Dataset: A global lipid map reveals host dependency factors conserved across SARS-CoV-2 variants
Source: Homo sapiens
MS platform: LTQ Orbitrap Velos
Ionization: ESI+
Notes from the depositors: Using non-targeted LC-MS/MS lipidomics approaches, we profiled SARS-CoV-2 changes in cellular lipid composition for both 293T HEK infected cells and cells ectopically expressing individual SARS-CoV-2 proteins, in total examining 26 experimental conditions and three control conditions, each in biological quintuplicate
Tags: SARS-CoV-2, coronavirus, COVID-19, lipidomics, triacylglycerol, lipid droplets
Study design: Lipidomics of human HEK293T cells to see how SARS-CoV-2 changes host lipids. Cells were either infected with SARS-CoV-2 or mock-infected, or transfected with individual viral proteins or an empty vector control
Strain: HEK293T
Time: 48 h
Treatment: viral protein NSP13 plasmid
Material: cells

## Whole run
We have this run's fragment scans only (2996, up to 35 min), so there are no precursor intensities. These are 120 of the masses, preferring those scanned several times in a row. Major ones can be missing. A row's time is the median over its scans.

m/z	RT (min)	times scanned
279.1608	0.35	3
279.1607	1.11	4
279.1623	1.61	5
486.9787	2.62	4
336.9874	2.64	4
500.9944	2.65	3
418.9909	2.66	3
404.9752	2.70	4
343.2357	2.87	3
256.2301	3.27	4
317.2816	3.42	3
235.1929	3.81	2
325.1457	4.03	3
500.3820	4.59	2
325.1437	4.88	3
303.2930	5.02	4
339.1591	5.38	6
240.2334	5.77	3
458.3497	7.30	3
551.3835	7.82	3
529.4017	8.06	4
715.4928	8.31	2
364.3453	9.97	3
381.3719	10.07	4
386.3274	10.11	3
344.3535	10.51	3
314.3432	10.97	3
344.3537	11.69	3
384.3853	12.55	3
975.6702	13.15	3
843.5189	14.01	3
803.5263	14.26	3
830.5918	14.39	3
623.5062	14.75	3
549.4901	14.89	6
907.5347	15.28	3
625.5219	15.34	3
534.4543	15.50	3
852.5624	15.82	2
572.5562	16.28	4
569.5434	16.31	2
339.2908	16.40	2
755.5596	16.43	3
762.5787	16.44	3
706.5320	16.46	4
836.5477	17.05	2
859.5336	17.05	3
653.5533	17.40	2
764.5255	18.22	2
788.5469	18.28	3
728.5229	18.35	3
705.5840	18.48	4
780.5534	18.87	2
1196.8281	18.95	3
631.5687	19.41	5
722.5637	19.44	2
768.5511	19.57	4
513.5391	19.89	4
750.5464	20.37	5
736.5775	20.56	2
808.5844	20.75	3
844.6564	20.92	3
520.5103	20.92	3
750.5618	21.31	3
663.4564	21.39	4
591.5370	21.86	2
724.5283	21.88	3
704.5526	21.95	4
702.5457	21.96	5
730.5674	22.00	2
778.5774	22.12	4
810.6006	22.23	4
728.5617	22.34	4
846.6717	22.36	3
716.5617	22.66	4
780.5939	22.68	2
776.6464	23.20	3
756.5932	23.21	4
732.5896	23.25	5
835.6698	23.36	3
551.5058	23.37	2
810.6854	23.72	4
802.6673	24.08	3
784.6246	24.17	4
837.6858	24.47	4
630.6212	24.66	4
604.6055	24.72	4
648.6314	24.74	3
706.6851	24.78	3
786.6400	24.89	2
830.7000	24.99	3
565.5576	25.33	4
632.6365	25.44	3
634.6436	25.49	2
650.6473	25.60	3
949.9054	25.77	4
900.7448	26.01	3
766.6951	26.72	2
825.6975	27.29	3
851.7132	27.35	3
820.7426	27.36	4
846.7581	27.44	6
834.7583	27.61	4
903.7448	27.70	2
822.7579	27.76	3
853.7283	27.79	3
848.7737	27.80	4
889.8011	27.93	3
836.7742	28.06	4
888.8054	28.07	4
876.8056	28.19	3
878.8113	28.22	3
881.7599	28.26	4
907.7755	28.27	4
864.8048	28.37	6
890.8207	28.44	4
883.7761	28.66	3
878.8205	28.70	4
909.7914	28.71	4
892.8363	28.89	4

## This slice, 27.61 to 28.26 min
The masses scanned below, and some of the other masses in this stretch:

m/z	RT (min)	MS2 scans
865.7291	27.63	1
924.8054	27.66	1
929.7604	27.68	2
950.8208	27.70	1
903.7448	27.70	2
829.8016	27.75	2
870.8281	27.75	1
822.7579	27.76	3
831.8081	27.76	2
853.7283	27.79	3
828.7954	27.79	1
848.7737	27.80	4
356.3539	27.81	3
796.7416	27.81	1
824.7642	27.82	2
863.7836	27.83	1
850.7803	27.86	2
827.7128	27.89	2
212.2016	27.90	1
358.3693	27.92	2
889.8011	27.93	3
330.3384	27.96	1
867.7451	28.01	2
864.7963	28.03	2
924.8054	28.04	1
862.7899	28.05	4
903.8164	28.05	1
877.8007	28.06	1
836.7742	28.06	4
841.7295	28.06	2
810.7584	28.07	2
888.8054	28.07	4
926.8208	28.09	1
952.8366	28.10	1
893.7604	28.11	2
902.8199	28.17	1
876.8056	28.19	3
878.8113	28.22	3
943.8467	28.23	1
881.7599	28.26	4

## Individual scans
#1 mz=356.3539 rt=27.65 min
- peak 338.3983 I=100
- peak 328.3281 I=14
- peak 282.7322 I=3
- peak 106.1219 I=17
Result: The ion is C22H46NO2+. Much of the strong signal is not assigned to this ion.

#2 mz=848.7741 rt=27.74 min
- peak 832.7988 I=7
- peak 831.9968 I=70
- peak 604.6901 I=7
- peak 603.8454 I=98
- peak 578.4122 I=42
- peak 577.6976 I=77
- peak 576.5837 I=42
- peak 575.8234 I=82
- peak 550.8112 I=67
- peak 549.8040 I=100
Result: Best ion formula, uncertain: C53H102NO6+. Much of the strong signal is not assigned to this ion.

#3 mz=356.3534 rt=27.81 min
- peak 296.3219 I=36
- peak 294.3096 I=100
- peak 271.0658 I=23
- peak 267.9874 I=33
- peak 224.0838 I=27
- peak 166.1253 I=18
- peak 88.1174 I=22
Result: Best ion formula, uncertain: C22H46NO2+. Much of the strong signal is not assigned to this ion.

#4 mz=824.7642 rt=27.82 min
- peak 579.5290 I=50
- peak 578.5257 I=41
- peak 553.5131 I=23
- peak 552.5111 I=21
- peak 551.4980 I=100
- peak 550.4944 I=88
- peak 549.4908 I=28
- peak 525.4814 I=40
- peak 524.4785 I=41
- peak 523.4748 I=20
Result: Best ion formula, uncertain: C51H100NO6+. What was isolated is the M+2 isotope of that ion.

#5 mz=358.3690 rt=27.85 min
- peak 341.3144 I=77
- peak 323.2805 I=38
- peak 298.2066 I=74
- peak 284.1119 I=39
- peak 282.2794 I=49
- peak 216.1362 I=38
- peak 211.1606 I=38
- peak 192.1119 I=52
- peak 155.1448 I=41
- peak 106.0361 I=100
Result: Best ion formula, uncertain: C22H48NO2+. A better scan would help confirm this.

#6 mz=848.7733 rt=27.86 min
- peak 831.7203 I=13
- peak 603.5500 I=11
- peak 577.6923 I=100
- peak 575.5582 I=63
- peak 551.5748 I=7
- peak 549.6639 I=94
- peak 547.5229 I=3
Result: Best ion formula, uncertain: C53H102NO6+.

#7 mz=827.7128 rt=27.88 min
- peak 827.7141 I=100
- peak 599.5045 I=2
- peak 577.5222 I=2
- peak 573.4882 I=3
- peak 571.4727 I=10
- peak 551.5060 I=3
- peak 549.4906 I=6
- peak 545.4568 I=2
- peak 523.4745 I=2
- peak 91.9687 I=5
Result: Likely formula C51H96O6 ([M+Na]+, ion C51H96NaO6+).
Peak assignments: m/z 523.4745 C33H63O4+ | m/z 545.4568 C33H62NaO4+ | m/z 549.4906 C35H65O4+ | m/z 551.5060 C35H67O4+ | m/z 571.4727 C35H64NaO4+ | m/z 573.4882 C35H66NaO4+ | m/z 577.5222 C37H69O4+ | m/z 599.5045 C37H68NaO4+ | m/z 827.7141 C51H96NaO6+ precursor

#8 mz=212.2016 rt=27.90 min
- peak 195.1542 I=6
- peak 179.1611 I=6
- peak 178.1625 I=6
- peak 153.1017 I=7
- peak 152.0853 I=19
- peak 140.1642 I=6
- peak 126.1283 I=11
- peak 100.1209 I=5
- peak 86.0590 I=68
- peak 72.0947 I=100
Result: Best ion formula, uncertain: C13H26NO+. A better scan would help confirm this.

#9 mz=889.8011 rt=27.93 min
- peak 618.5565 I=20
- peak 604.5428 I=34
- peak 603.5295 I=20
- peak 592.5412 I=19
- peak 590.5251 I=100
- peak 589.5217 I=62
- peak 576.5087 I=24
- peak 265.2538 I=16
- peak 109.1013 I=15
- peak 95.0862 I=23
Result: Best ion formula, uncertain: C55H105N2O6+. This ion alone may not settle the call.
Peak assignments: m/z 95.0862 C7H11+ | m/z 109.1013 C8H13+ | m/z 265.2538 C18H33O+ | m/z 589.5217 C38H69O4+

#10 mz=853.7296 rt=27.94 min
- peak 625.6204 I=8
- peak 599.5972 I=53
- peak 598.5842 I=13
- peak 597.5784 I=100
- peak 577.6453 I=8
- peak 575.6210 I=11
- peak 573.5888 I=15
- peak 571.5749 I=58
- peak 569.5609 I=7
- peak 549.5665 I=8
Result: The ion is C53H98NaO6+. A better scan would help confirm this.

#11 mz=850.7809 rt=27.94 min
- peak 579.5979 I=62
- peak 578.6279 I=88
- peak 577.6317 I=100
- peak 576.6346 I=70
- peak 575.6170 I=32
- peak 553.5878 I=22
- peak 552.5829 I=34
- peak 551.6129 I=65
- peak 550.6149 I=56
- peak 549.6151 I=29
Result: Best ion formula, uncertain: C53H102NO6+. What was isolated is the M+2 isotope of that ion.

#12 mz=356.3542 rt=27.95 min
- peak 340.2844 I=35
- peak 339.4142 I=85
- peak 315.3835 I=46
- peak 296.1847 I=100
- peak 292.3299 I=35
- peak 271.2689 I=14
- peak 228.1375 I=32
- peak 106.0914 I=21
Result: Best ion formula, uncertain: C22H46NO2+. Much of the strong signal is not assigned to this ion.

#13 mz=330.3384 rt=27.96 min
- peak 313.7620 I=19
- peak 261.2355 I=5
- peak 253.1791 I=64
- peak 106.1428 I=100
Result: Best ion formula, uncertain: C20H44NO2+. Much of the strong signal is not assigned to this ion.

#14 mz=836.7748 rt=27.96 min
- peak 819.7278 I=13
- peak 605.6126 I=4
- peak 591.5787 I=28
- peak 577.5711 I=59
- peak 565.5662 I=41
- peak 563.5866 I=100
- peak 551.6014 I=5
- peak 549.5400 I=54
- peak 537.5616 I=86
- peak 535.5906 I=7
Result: The ion is C52H102NO6+. A better scan would help confirm this.

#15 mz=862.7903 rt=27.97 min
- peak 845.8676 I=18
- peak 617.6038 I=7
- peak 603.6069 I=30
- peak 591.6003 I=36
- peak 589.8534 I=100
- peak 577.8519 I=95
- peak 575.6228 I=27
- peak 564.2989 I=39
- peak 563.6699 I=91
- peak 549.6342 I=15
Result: Best ion formula, uncertain: C54H104NO6+. Much of the strong signal is not assigned to this ion.

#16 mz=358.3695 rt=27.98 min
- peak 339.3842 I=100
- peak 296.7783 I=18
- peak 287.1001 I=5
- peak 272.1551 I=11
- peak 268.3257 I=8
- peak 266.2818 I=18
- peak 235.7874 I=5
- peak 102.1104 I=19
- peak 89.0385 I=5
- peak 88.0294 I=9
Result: Best ion formula, uncertain: C22H48NO2+.

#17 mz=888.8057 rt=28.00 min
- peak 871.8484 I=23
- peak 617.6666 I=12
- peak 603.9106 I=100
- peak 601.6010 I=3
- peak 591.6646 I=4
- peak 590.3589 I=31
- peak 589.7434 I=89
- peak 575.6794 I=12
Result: Best ion formula, uncertain: C56H106NO6+. Much of the strong signal is not assigned to this ion.

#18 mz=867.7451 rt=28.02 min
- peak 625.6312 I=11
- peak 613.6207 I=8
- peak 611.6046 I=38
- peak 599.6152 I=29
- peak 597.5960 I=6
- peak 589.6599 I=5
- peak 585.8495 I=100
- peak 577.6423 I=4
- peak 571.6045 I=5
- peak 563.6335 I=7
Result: The ion is C54H100NaO6+. A better scan would help confirm this.

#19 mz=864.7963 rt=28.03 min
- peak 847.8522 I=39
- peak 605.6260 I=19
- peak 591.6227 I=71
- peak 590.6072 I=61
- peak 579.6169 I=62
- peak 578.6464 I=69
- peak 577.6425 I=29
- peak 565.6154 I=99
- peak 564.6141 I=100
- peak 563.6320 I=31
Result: Best ion formula, uncertain: C54H104NO6+. What was isolated is the M+2 isotope of that ion.

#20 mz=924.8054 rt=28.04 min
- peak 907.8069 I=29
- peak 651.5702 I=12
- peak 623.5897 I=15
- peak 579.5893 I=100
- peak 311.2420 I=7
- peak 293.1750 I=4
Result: Best ion formula, uncertain: C59H106NO6+.
Peak assignments: m/z 579.5893 C42H75+

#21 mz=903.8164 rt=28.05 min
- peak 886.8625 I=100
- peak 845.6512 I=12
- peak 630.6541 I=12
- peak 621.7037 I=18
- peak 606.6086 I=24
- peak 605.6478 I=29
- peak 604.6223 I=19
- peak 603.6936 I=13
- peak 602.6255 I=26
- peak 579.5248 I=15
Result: Best ion formula, uncertain: C56H107N2O6+. This ion alone may not settle the call.

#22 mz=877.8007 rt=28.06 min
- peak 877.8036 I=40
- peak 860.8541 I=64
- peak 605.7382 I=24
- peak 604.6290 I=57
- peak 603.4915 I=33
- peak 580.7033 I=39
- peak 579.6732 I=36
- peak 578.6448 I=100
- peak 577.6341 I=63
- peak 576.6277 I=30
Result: Best ion formula, uncertain: C54H105N2O6+. A better scan would help confirm this.

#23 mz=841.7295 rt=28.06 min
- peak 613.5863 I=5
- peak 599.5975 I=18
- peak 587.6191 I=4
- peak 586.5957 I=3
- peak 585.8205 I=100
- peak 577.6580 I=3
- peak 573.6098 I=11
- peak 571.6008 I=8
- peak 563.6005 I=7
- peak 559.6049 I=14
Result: The ion is C52H98NaO6+. A better scan would help confirm this. Much of the strong signal is not assigned to this ion.

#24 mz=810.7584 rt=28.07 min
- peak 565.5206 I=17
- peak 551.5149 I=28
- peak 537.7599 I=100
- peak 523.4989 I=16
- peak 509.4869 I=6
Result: The ion is C50H100NO6+. Much of the strong signal is not assigned to this ion.

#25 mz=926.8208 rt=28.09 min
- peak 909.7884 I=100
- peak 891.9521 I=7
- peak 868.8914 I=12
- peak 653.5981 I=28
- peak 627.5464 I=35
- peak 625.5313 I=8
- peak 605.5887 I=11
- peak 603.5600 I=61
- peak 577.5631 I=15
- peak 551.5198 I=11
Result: The ion is C59H108NO6+. Likely class: Glycerolipids.
Peak assignments: m/z 551.5198 C39H67O+ | m/z 603.5600 C36H75O6+ | m/z 605.5887 C40H77O3+

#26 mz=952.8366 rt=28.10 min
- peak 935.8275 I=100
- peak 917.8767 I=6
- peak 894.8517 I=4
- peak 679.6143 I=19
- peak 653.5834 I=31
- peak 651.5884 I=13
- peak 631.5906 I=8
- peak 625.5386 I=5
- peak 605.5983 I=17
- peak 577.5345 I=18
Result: Best ion formula, uncertain: C61H110NO6+. A better scan would help confirm this.

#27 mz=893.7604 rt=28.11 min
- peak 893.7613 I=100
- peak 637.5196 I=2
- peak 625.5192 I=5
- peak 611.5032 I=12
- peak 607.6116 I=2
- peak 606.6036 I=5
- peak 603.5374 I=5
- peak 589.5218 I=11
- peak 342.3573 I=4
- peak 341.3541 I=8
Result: Likely formula C56H102O6 ([M+Na]+, ion C56H102NaO6+).
Peak assignments: m/z 589.5218 C38H69O4+ | m/z 603.5374 C39H71O4+ | m/z 611.5032 C38H68NaO4+ | m/z 625.5192 C39H70NaO4+ | m/z 637.5196 C40H70NaO4+ | m/z 893.7613 C56H102NaO6+ precursor

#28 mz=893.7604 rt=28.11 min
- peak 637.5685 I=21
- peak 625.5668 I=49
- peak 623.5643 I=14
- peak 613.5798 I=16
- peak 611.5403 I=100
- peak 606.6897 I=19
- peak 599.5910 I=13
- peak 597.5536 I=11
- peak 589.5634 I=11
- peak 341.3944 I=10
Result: Best ion formula, uncertain: C56H102NaO6+. A better scan would help confirm this.

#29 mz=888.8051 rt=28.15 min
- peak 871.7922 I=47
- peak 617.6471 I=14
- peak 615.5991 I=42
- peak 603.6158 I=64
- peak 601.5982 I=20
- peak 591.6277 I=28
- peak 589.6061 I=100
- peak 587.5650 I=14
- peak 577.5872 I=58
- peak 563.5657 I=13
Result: Elutes with scan 27, and together they fit one molecule, C56H102O6, as [M+Na]+ there and [M+NH4]+ here. So this ion is probably C56H106NO6+.

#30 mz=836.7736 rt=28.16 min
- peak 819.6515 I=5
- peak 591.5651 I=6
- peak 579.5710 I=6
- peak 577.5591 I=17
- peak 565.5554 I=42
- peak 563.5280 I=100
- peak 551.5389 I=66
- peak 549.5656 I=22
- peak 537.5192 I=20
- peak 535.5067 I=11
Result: The ion is C52H102NO6+. A better scan would help confirm this.

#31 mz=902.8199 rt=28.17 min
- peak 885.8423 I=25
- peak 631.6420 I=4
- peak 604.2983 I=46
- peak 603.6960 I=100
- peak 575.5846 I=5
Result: Best ion formula, uncertain: C57H108NO6+.

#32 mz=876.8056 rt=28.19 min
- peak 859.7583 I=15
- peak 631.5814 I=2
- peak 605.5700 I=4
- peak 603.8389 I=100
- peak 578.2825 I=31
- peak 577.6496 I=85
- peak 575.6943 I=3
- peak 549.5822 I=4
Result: The ion is C55H106NO6+. A better scan would help confirm this. Much of the strong signal is not assigned to this ion.

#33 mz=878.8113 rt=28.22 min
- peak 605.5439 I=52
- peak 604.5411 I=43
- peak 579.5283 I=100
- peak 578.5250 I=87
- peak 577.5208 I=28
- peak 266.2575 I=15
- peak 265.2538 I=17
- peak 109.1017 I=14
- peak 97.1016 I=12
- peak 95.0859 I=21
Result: Best ion formula, uncertain: C55H106NO6+. What was isolated is the M+2 isotope of that ion.

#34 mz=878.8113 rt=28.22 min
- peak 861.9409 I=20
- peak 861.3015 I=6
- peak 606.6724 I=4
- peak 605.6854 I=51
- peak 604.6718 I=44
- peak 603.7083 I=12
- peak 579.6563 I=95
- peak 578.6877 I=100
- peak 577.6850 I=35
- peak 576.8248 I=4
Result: Best ion formula, uncertain: C55H106NO6+. What was isolated is the M+2 isotope of that ion.

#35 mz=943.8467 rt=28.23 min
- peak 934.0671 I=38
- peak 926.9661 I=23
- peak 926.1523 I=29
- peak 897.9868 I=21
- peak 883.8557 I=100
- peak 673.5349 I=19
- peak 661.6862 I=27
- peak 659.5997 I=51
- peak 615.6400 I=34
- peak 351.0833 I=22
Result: Best ion formula, uncertain: C59H111N2O6+. This ion alone may not settle the call.

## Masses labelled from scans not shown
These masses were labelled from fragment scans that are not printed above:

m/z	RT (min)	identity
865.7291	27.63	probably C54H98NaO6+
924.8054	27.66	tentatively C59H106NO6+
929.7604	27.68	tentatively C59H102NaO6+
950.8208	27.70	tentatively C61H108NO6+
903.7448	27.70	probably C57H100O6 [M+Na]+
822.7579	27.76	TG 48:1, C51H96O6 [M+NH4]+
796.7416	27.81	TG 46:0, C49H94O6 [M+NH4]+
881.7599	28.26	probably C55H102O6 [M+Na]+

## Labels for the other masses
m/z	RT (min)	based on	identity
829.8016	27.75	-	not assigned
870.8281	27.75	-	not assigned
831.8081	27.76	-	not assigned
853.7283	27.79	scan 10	probably C53H98NaO6+
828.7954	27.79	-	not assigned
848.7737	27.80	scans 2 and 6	tentatively C53H102NO6+ (the spectrum may be mixed)
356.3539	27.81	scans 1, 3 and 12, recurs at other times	probably C22H46NO2+ (the spectrum may be mixed) (perhaps background, or a peak's tail)
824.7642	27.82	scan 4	perhaps an isotope peak of C51H100NO6+
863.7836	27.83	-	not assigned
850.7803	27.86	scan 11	perhaps an isotope peak of C53H102NO6+
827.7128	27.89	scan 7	probably C51H96O6 [M+Na]+
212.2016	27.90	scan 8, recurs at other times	tentatively C13H26NO+ (perhaps background, or a peak's tail)
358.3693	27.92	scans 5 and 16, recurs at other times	tentatively C22H48NO2+ (perhaps background, or a peak's tail)
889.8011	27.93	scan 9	tentatively C55H105N2O6+
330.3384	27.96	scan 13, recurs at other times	tentatively C20H44NO2+ (the spectrum may be mixed) (perhaps background, or a peak's tail)
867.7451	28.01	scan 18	probably C54H100NaO6+
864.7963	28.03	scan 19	perhaps an isotope peak of C54H104NO6+
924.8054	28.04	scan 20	tentatively C59H106NO6+
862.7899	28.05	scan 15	tentatively C54H104NO6+ (the spectrum may be mixed)
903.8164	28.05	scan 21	tentatively C56H107N2O6+
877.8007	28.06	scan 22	tentatively C54H105N2O6+
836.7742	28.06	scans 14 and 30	probably C52H102NO6+
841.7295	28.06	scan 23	probably C52H98NaO6+ (the spectrum may be mixed)
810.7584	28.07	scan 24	probably C50H100NO6+ (the spectrum may be mixed)
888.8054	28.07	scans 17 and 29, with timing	probably [M+NH4]+ of the molecule that gives 893.7604 (C56H102O6)
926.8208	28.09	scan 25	C59H108NO6+
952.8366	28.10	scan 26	tentatively C61H110NO6+
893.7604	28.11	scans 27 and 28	probably C56H102O6 [M+Na]+
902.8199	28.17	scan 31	tentatively C57H108NO6+
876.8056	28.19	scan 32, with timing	probably [M+NH4]+ of the molecule that gives 881.7599 (C55H102O6)
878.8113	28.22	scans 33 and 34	perhaps an isotope peak of C55H106NO6+
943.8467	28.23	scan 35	tentatively C59H111N2O6+

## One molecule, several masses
- At 28.11 min, 2 masses probably come from one molecule, C56H102O6: 893.7604 [M+Na]+ and 888.8054 [M+NH4]+.
- At 28.26 min, 2 masses probably come from one molecule, C55H102O6: 881.7599 [M+Na]+ and 876.8056 [M+NH4]+.